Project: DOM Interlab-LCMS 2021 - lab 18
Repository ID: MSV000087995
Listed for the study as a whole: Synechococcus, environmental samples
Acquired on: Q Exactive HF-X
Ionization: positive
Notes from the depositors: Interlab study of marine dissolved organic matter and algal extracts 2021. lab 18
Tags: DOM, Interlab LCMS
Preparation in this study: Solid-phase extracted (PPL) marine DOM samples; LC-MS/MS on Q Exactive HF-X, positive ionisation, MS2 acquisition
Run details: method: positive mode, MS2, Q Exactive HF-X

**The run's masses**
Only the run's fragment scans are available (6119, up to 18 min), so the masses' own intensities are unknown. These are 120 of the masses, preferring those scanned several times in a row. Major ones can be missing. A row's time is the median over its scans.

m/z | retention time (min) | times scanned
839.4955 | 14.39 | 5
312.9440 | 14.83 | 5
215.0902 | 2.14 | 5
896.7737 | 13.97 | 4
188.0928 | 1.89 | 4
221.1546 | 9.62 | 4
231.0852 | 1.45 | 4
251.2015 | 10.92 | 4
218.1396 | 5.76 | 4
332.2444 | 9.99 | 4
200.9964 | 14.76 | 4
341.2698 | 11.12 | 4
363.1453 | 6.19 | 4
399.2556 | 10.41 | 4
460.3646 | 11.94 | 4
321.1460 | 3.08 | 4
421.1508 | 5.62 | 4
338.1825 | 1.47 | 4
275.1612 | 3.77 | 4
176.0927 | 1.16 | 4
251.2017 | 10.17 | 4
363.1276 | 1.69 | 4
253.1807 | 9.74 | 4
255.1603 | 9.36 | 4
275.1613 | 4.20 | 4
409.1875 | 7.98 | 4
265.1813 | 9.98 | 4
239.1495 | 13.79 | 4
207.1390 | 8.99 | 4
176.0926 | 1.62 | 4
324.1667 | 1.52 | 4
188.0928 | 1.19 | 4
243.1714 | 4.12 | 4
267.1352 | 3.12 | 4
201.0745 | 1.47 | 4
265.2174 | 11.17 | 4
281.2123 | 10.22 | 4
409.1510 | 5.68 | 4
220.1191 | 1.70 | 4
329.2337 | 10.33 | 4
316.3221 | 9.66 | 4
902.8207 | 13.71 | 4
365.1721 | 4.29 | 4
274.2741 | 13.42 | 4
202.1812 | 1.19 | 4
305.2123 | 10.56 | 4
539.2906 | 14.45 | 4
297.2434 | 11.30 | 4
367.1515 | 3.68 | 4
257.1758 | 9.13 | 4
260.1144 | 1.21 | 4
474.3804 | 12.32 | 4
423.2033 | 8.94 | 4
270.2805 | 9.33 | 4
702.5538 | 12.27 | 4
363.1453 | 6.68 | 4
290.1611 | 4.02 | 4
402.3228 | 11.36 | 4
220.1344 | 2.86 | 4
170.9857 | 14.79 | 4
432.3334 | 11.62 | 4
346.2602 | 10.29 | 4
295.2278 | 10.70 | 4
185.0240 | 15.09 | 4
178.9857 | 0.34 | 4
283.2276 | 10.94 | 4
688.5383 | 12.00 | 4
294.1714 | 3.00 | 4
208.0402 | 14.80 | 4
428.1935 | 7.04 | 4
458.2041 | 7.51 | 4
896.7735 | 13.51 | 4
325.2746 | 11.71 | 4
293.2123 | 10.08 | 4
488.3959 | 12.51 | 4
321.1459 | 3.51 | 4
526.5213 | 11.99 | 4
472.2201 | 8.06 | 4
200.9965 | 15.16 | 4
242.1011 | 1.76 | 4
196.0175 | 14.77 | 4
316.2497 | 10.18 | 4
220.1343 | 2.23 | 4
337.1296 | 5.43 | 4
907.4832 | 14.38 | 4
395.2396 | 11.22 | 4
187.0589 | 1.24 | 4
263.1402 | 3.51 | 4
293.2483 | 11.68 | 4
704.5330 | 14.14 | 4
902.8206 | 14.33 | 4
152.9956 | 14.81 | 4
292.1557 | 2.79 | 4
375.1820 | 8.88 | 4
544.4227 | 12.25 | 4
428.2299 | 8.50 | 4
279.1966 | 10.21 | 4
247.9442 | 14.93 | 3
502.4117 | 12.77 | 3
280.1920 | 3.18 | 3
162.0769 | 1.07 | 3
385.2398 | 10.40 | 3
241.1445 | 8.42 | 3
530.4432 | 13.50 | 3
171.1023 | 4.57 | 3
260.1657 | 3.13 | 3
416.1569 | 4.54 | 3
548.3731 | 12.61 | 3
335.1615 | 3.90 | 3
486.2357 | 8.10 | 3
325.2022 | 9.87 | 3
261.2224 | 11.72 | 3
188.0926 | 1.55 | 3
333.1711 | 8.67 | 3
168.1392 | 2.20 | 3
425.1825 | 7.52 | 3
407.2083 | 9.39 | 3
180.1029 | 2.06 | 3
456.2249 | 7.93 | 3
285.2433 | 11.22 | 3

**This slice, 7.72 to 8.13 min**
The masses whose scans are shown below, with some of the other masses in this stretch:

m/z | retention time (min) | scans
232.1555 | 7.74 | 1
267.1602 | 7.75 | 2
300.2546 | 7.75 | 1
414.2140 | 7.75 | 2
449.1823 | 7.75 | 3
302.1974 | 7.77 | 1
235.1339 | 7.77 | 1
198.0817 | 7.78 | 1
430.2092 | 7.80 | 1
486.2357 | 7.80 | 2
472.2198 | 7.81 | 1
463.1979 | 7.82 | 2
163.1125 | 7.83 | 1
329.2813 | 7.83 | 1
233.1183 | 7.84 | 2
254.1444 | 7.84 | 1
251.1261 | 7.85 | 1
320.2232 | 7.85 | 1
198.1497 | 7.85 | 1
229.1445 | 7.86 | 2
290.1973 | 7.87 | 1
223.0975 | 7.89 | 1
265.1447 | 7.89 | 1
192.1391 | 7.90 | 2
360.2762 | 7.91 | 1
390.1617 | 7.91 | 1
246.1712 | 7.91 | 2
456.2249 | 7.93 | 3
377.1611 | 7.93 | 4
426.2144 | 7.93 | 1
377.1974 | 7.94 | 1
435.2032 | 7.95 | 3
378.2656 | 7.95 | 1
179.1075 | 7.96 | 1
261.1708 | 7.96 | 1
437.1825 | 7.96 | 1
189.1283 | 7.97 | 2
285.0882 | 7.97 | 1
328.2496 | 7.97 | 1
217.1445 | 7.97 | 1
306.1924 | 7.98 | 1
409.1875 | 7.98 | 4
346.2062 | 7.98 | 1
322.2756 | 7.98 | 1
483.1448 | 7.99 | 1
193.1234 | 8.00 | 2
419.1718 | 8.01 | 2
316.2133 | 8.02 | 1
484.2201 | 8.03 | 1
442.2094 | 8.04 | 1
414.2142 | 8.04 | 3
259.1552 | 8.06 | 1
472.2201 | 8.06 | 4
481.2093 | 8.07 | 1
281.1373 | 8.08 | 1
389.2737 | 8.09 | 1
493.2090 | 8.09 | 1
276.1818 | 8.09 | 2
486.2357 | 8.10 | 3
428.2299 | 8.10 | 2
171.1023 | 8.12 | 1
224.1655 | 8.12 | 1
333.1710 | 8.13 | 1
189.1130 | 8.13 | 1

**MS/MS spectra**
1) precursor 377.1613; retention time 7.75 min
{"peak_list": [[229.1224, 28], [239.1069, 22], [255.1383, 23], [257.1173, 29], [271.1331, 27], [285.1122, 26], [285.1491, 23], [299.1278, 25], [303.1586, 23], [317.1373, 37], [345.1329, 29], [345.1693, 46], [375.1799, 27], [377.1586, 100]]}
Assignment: Ion C20H25O7+, likely [M+H]+ of C20H24O7; structure open.
Annotated peaks:
- 229.1224: C15H17O2+
- 239.1069: C16H15O2+
- 255.1383: C17H19O2+
- 257.1173: C16H17O3+
- 271.1331: C17H19O3+
- 285.1122: C17H17O4+
- 285.1491: C18H21O3+
- 299.1278: C18H19O4+
- 303.1586: C18H23O4+
- 317.1373: C18H21O5+
- 345.1329: C19H21O6+
- 377.1586: C20H25O7+ precursor

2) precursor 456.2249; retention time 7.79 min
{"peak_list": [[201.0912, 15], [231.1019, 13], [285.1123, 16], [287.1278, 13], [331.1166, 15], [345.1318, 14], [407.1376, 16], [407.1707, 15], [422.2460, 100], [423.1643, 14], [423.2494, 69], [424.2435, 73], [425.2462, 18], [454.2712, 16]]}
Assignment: No formula scored well. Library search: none.

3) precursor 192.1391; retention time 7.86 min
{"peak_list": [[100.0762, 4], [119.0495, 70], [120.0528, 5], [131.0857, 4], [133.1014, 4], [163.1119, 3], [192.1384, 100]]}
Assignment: Formula C12H17NO, ion [M+H]+. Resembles DEET (CCN(CC)C(=O)c1cccc(C)c1) but not peak for peak; possibly an isomer.
Annotated peaks:
- 100.0762: C5H10NO+
- 119.0495: C8H7O+
- 192.1384: C12H18NO+ precursor

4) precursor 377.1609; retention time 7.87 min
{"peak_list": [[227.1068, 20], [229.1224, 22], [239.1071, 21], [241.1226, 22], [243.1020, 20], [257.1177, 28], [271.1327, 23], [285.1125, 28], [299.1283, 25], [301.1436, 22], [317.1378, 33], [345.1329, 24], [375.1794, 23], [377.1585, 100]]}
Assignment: Ion C20H25O7+, likely [M+H]+ of C20H24O7; structure open.
Annotated peaks:
- 227.1068: C15H15O2+
- 229.1224: C15H17O2+
- 239.1071: C16H15O2+
- 241.1226: C16H17O2+
- 243.1020: C15H15O3+
- 257.1177: C16H17O3+
- 271.1327: C17H19O3+
- 285.1125: C17H17O4+
- 299.1283: C18H19O4+
- 301.1436: C18H21O4+
- 317.1378: C18H21O5+
- 345.1329: C19H21O6+
- 377.1585: C20H25O7+ precursor

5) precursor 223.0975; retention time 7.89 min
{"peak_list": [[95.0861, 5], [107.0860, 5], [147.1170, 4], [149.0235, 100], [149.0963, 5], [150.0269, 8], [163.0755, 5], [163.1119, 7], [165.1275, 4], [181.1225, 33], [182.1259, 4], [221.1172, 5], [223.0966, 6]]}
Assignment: Ion C12H15O4+, likely [M+H]+ of C12H14O4; structure open. Likely class: Benzene and substituted derivatives.
Chance of each structure for C12H14O4 [M+H]+:
- 32% Monobutyl phthalate, CCCCOC(=O)c1ccccc1C(=O)O
- 11% Diethyl phthalate, CCOC(=O)c1ccccc1C(=O)OCC
- 57% none of these
Annotated peaks:
- 95.0861: C7H11+
- 107.0860: C8H11+
- 149.0235: C8H5O3+
- 149.0963: C10H13O+
- 163.0755: C10H11O2+
- 223.0966: C12H15O4+ precursor

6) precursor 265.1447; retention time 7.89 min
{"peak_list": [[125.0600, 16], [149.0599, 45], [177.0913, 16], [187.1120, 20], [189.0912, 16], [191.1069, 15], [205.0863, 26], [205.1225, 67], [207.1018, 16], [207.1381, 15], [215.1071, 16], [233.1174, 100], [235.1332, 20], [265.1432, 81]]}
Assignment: Ion formula C15H21O4+; adduct and structure open.
Annotated peaks:
- 125.0600: C7H9O2+
- 149.0599: C9H9O2+
- 177.0913: C11H13O2+
- 187.1120: C13H15O+
- 189.0912: C12H13O2+
- 191.1069: C12H15O2+
- 205.0863: C12H13O3+
- 205.1225: C13H17O2+
- 207.1018: C12H15O3+
- 207.1381: C13H19O2+
- 215.1071: C14H15O2+
- 233.1174: C14H17O3+
- 235.1332: C14H19O3+
- 265.1432: C15H21O4+ precursor

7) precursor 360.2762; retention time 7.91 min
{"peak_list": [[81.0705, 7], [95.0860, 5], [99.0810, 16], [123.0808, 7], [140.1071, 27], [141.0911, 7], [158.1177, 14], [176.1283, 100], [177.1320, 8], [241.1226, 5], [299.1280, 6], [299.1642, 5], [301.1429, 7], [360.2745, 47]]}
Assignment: Best ion formula, uncertain: C19H38NO5+.
Annotated peaks:
- 81.0705: C6H9+
- 95.0860: C7H11+
- 99.0810: C6H11O+
- 123.0808: C8H11O+
- 140.1071: C8H14NO+
- 141.0911: C8H13O2+
- 158.1177: C8H16NO2+
- 176.1283: C8H18NO3+
- 360.2745: C19H38NO5+ precursor

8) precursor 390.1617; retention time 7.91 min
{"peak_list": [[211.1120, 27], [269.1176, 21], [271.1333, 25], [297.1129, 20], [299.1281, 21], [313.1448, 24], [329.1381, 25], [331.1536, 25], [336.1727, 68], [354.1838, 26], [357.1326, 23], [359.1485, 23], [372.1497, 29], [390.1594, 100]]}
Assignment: Best ion formula, uncertain: C20H25ClN3O3+.
Annotated peaks:
- 211.1120: C15H15O+
- 269.1176: C17H17O3+
- 271.1333: C17H19O3+
- 336.1727: C20H22N3O2+
- 354.1838: C20H24N3O3+
- 372.1497: C20H23ClN3O2+
- 390.1594: C20H25ClN3O3+ precursor

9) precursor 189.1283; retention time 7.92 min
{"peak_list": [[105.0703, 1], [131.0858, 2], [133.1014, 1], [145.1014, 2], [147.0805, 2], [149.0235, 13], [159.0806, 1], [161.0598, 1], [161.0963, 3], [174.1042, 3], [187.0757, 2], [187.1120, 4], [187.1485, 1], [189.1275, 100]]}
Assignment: Ion formula C13H17O+; adduct and structure open.

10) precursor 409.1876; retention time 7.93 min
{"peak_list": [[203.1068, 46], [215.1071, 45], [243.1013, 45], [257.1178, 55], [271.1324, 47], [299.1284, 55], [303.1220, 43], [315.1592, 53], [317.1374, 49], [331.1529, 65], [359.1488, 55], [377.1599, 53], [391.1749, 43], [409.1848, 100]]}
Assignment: Best ion formula, uncertain: C21H29O8+.
Annotated peaks:
- 203.1068: C13H15O2+
- 215.1071: C14H15O2+
- 243.1013: C15H15O3+
- 257.1178: C16H17O3+
- 271.1324: C17H19O3+
- 299.1284: C18H19O4+
- 303.1220: C17H19O5+
- 315.1592: C19H23O4+
- 317.1374: C18H21O5+
- 331.1529: C19H23O5+
- 359.1488: C20H23O6+
- 377.1599: C20H25O7+
- 391.1749: C21H27O7+
- 409.1848: C21H29O8+ precursor

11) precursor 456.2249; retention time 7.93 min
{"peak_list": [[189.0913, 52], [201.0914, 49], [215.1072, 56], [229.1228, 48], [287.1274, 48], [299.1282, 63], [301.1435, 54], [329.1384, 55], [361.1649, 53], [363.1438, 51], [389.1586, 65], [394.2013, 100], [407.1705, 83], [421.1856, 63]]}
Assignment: Best ion formula, uncertain: C22H34NO9+.
Annotated peaks:
- 189.0913: C12H13O2+
- 201.0914: C13H13O2+
- 215.1072: C14H15O2+
- 229.1228: C15H17O2+
- 329.1384: C19H21O5+
- 361.1649: C20H25O6+
- 363.1438: C19H23O7+
- 389.1586: C21H25O7+
- 394.2013: C21H30O7+•
- 407.1705: C21H27O8+
- 421.1856: C22H29O8+

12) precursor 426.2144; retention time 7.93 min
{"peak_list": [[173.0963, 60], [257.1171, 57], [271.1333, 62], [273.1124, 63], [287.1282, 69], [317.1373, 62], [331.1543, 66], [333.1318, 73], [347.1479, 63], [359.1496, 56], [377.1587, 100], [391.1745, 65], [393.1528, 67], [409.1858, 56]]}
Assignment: Best ion formula, uncertain: C21H32NO8+.
Annotated peaks:
- 173.0963: C12H13O+
- 317.1373: C18H21O5+
- 331.1543: C19H23O5+
- 347.1479: C19H23O6+
- 359.1496: C20H23O6+
- 377.1587: C20H25O7+
- 391.1745: C21H27O7+
- 409.1858: C21H29O8+

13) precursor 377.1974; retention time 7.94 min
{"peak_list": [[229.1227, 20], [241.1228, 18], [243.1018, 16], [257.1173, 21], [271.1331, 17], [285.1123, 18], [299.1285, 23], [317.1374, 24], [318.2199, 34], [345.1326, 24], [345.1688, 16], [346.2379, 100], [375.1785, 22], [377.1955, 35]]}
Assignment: Best ion formula, uncertain: C21H29O6+.
Annotated peaks:
- 229.1227: C15H17O2+
- 241.1228: C16H17O2+
- 243.1018: C15H15O3+
- 257.1173: C16H17O3+
- 271.1331: C17H19O3+
- 299.1285: C18H19O4+
- 317.1374: C18H21O5+
- 345.1688: C20H25O5+
- 377.1955: C21H29O6+ precursor

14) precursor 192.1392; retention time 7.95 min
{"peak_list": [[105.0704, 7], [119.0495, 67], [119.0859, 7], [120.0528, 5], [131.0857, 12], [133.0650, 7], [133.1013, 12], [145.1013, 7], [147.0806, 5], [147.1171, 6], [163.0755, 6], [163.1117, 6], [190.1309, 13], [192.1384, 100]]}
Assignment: Ion formula C12H18NO+; adduct and structure open.
Annotated peaks:
- 105.0704: C8H9+
- 119.0495: C8H7O+
- 119.0859: C9H11+
- 131.0857: C10H11+
- 133.0650: C9H9O+
- 133.1013: C10H13+
- 145.1013: C11H13+
- 147.0806: C10H11O+
- 147.1171: C11H15+
- 163.1117: C11H15O+
- 192.1384: C12H18NO+ precursor

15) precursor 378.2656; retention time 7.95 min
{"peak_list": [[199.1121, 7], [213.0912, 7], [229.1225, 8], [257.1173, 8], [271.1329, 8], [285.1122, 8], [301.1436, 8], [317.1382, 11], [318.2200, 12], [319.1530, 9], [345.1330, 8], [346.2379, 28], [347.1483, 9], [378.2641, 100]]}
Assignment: Ion formula C22H36NO4+; adduct and structure open.

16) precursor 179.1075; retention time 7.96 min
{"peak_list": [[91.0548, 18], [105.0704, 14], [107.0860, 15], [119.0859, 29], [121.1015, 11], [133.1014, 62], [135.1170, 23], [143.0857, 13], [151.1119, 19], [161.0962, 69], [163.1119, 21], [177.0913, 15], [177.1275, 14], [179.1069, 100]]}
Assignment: Ion formula C11H15O2+; adduct and structure open.
Annotated peaks:
- 91.0548: C7H7+
- 105.0704: C8H9+
- 107.0860: C8H11+
- 119.0859: C9H11+
- 121.1015: C9H13+
- 133.1014: C10H13+
- 135.1170: C10H15+
- 143.0857: C11H11+
- 151.1119: C10H15O+
- 161.0962: C11H13O+
- 179.1069: C11H15O2+ precursor

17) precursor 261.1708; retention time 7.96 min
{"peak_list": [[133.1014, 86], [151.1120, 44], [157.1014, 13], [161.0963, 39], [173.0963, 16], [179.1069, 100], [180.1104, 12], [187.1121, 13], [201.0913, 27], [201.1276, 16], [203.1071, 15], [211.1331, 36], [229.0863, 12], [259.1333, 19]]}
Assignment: Ion C13H25O5+, likely [M+H]+ of C13H24O5; structure open.
Annotated peaks:
- 133.1014: C10H13+
- 151.1120: C10H15O+
- 157.1014: C12H13+
- 161.0963: C11H13O+
- 173.0963: C12H13O+
- 179.1069: C11H15O2+
- 211.1331: C12H19O3+

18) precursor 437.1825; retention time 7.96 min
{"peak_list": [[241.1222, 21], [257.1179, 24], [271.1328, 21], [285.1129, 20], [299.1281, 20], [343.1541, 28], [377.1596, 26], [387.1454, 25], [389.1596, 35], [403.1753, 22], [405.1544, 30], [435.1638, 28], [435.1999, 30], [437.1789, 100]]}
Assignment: Ion C22H29O9+, likely [M+H]+ of C22H28O9; structure open.
Annotated peaks:
- 241.1222: C16H17O2+
- 257.1179: C16H17O3+
- 271.1328: C17H19O3+
- 285.1129: C17H17O4+
- 299.1281: C18H19O4+
- 343.1541: C20H23O5+
- 377.1596: C20H25O7+
- 387.1454: C21H23O7+
- 389.1596: C21H25O7+
- 405.1544: C21H25O8+
- 437.1789: C22H29O9+ precursor

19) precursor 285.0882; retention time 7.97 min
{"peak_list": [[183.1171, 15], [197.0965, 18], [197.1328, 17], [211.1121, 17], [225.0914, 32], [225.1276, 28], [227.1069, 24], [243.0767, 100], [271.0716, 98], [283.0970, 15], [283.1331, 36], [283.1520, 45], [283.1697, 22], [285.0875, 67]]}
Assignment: Ion C15H13N2O4+, likely [M+H]+ of C15H12N2O4; structure open.

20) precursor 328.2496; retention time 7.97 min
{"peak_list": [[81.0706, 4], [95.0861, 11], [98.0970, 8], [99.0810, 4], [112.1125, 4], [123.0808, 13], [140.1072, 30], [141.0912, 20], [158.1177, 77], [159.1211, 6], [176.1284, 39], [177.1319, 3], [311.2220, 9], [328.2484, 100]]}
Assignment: Level 3: C18H33NO4 | [M+H]+ | CC(C)CC1NC(=O)CCCCCCCC(C)OC(=O)CC1O or isomer.
Annotated peaks:
- 112.1125: C7H14N+
- 123.0808: C8H11O+
- 140.1072: C8H14NO+
- 158.1177: C8H16NO2+
- 176.1284: C8H18NO3+
- 328.2484: C18H34NO4+ precursor

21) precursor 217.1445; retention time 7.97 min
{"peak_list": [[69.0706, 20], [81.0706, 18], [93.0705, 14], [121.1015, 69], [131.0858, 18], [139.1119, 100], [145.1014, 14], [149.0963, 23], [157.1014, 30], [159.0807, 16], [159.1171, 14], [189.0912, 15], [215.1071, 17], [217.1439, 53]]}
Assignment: Tentatively 10-Methoxy-10-oxodecanoic acid, COC(=O)CCCCCCCCC(=O)O or a related isomer (C11H20O4, [M+H]+).
Chance of each structure for C11H20O4 [M+H]+:
- 28% 10-Methoxy-10-oxodecanoic acid, COC(=O)CCCCCCCCC(=O)O
- 5% Undecanedioic acid, O=C(O)CCCCCCCCCC(=O)O
- 67% none of these
Annotated peaks:
- 69.0706: C5H9+
- 81.0706: C6H9+
- 93.0705: C7H9+
- 121.1015: C9H13+
- 131.0858: C10H11+
- 139.1119: C9H15O+
- 145.1014: C11H13+
- 149.0963: C10H13O+
- 217.1439: C11H21O4+ precursor

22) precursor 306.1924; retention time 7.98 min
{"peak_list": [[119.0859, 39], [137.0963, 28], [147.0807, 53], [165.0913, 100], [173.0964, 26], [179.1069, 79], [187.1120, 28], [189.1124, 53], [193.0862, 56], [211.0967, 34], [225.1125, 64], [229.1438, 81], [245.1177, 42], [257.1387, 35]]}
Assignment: Ion C14H28NO6+, likely [M+NH4]+ of C14H24O6; structure open.
Annotated peaks:
- 119.0859: C9H11+
- 137.0963: C9H13O+
- 147.0807: C10H11O+
- 165.0913: C10H13O2+
- 173.0964: C12H13O+
- 179.1069: C11H15O2+
- 187.1120: C13H15O+
- 189.1124: C9H17O4+
- 193.0862: C11H13O3+
- 211.0967: C11H15O4+
- 225.1125: C12H17O4+
- 229.1438: C12H21O4+
- 257.1387: C13H21O5+

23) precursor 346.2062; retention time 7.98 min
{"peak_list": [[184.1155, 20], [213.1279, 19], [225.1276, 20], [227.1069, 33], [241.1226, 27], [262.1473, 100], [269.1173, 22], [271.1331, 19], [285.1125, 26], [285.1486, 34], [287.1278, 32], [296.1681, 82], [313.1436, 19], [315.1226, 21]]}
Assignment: Best ion formula, uncertain: C17H32NO4S+. Some main peaks are unassigned, so the spectrum may be mixed.

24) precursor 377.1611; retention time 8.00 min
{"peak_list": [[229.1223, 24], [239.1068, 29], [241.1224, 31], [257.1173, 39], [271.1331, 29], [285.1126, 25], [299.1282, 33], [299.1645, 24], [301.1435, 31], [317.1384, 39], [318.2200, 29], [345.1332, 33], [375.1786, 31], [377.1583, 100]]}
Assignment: Ion C20H25O7+, likely [M+H]+ of C20H24O7; structure open.
Annotated peaks:
- 229.1223: C15H17O2+
- 239.1068: C16H15O2+
- 241.1224: C16H17O2+
- 257.1173: C16H17O3+
- 271.1331: C17H19O3+
- 285.1126: C17H17O4+
- 299.1282: C18H19O4+
- 299.1645: C19H23O3+
- 301.1435: C18H21O4+
- 317.1384: C18H21O5+
- 345.1332: C19H21O6+
- 377.1583: C20H25O7+ precursor

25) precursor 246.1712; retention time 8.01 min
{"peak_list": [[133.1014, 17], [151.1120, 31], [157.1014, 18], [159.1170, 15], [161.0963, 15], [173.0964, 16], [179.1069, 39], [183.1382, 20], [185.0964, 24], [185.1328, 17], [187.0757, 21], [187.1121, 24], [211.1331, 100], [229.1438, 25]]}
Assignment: Ion C12H24NO4+, likely [M+NH4]+ of C12H20O4; structure open.
Annotated peaks:
- 133.1014: C10H13+
- 151.1120: C10H15O+
- 157.1014: C12H13+
- 161.0963: C11H13O+
- 179.1069: C11H15O2+
- 183.1382: C11H19O2+
- 211.1331: C12H19O3+
- 229.1438: C12H21O4+

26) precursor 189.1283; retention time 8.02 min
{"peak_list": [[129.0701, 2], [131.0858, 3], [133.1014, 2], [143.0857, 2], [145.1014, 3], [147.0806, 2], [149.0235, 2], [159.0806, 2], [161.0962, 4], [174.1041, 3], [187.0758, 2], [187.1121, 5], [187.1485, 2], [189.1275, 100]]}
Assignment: Ion formula C13H17O+; adduct and structure open.
Annotated peaks:
- 129.0701: C10H9+
- 131.0858: C10H11+
- 133.1014: C10H13+
- 143.0857: C11H11+
- 145.1014: C11H13+
- 147.0806: C10H11O+
- 159.0806: C11H11O+
- 161.0962: C11H13O+
- 174.1041: C12H14O+•
- 189.1275: C13H17O+ precursor

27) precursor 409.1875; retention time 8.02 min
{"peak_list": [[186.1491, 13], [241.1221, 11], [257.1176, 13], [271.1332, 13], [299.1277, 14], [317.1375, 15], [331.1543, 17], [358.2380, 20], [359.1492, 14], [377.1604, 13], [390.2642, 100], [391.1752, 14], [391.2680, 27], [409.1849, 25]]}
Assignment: Ion C21H29O8+, likely [M+H]+ of C21H28O8; structure open.
Annotated peaks:
- 241.1221: C16H17O2+
- 257.1176: C16H17O3+
- 271.1332: C17H19O3+
- 299.1277: C18H19O4+
- 317.1375: C18H21O5+
- 331.1543: C19H23O5+
- 359.1492: C20H23O6+
- 377.1604: C20H25O7+
- 391.1752: C21H27O7+
- 409.1849: C21H29O8+ precursor

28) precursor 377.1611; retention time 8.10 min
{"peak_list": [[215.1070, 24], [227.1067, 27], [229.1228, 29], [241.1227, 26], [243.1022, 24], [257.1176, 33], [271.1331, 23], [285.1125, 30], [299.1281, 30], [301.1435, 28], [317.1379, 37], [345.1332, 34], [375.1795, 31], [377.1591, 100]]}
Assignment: Ion C20H25O7+, likely [M+H]+ of C20H24O7; structure open.
Annotated peaks:
- 215.1070: C14H15O2+
- 227.1067: C15H15O2+
- 229.1228: C15H17O2+
- 241.1227: C16H17O2+
- 243.1022: C15H15O3+
- 257.1176: C16H17O3+
- 271.1331: C17H19O3+
- 285.1125: C17H17O4+
- 299.1281: C18H19O4+
- 301.1435: C18H21O4+
- 317.1379: C18H21O5+
- 345.1332: C19H21O6+
- 377.1591: C20H25O7+ precursor

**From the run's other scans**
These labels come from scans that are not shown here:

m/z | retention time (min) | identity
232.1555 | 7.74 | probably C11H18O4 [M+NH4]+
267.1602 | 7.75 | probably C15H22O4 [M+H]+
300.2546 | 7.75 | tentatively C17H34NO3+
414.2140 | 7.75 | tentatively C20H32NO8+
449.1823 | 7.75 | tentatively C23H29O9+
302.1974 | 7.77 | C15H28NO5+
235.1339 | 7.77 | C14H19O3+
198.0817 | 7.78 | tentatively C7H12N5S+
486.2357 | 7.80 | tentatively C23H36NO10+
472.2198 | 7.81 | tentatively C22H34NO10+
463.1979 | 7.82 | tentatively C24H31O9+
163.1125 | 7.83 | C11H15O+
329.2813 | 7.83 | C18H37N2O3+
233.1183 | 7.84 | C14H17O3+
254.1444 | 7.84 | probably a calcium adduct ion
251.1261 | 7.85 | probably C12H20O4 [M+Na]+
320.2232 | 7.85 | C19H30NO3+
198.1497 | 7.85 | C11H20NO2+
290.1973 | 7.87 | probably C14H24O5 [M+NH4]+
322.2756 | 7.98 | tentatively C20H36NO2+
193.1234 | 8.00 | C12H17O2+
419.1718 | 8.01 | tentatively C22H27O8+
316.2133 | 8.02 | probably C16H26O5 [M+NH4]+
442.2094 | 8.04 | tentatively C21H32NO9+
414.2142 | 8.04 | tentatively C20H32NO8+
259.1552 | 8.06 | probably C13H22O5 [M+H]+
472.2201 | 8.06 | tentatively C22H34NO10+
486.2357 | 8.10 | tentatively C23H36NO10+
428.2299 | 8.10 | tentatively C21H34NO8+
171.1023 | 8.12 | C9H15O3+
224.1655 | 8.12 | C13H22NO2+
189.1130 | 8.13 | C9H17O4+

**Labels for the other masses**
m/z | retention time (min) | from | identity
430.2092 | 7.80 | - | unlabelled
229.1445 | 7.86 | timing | probably [M+H]+ of the molecule that gives 251.1261 (C12H20O4)
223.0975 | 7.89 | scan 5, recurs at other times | probably C12H14O4 [M+H]+ (perhaps background, or a peak's tail)
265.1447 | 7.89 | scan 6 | C15H21O4+
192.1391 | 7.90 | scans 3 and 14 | tentatively DEET or an isomer, C12H17NO [M+H]+
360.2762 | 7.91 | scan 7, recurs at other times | tentatively C19H38NO5+ (perhaps background, or a peak's tail)
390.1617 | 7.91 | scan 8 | tentatively C20H25ClN3O3+
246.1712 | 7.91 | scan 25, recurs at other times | probably C12H20O4 [M+NH4]+ (perhaps background, or a peak's tail)
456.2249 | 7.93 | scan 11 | tentatively C22H34NO9+
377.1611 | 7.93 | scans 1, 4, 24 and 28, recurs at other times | probably C20H24O7 [M+H]+ (perhaps background, or a peak's tail)
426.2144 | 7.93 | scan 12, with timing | probably [M+NH4]+ of the molecule that gives 409.1875 (C21H28O8)
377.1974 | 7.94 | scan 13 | tentatively C21H29O6+
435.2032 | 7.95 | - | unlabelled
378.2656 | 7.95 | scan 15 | probably C22H36NO4+
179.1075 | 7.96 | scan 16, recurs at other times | C11H15O2+ (perhaps background, or a peak's tail)
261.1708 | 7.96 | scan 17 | probably C13H24O5 [M+H]+
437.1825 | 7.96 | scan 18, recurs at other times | probably C22H28O9 [M+H]+ (perhaps background, or a peak's tail)
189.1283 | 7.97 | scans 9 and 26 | probably C13H17O+
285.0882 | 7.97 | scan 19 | probably C15H12N2O4 [M+H]+
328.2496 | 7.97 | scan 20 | tentatively CC(C)CC1NC(=O)CCCCCCCC(C)OC(=O)CC1O or an isomer, C18H33NO4 [M+H]+
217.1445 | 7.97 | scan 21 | tentatively 10-Methoxy-10-oxodecanoic acid or an isomer, C11H20O4 [M+H]+, usually a lab contaminant
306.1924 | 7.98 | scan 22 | probably C14H24O6 [M+NH4]+
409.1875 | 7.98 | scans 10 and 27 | probably C21H28O8 [M+H]+
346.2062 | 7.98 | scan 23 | tentatively C17H32NO4S+ (the spectrum may be mixed)
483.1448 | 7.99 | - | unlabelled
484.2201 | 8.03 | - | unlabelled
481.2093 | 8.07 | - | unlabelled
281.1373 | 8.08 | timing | probably [M+Na]+ of the molecule that gives 259.1552 (C13H22O5)
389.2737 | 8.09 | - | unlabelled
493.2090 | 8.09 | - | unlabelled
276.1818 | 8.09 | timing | probably [M+NH4]+ of the molecule that gives 259.1552 (C13H22O5)
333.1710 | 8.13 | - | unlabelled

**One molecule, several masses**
- At 7.85 min, 2 masses probably come from one molecule, C12H20O4: 251.1261 [M+Na]+ and 229.1445 [M+H]+.
- At 7.98 min, 2 masses probably come from one molecule, C21H28O8: 409.1875 [M+H]+ and 426.2144 [M+NH4]+.
- At 8.06 min, 3 masses probably come from one molecule, C13H22O5: 259.1552 [M+H]+, 281.1373 [M+Na]+ and 276.1818 [M+NH4]+.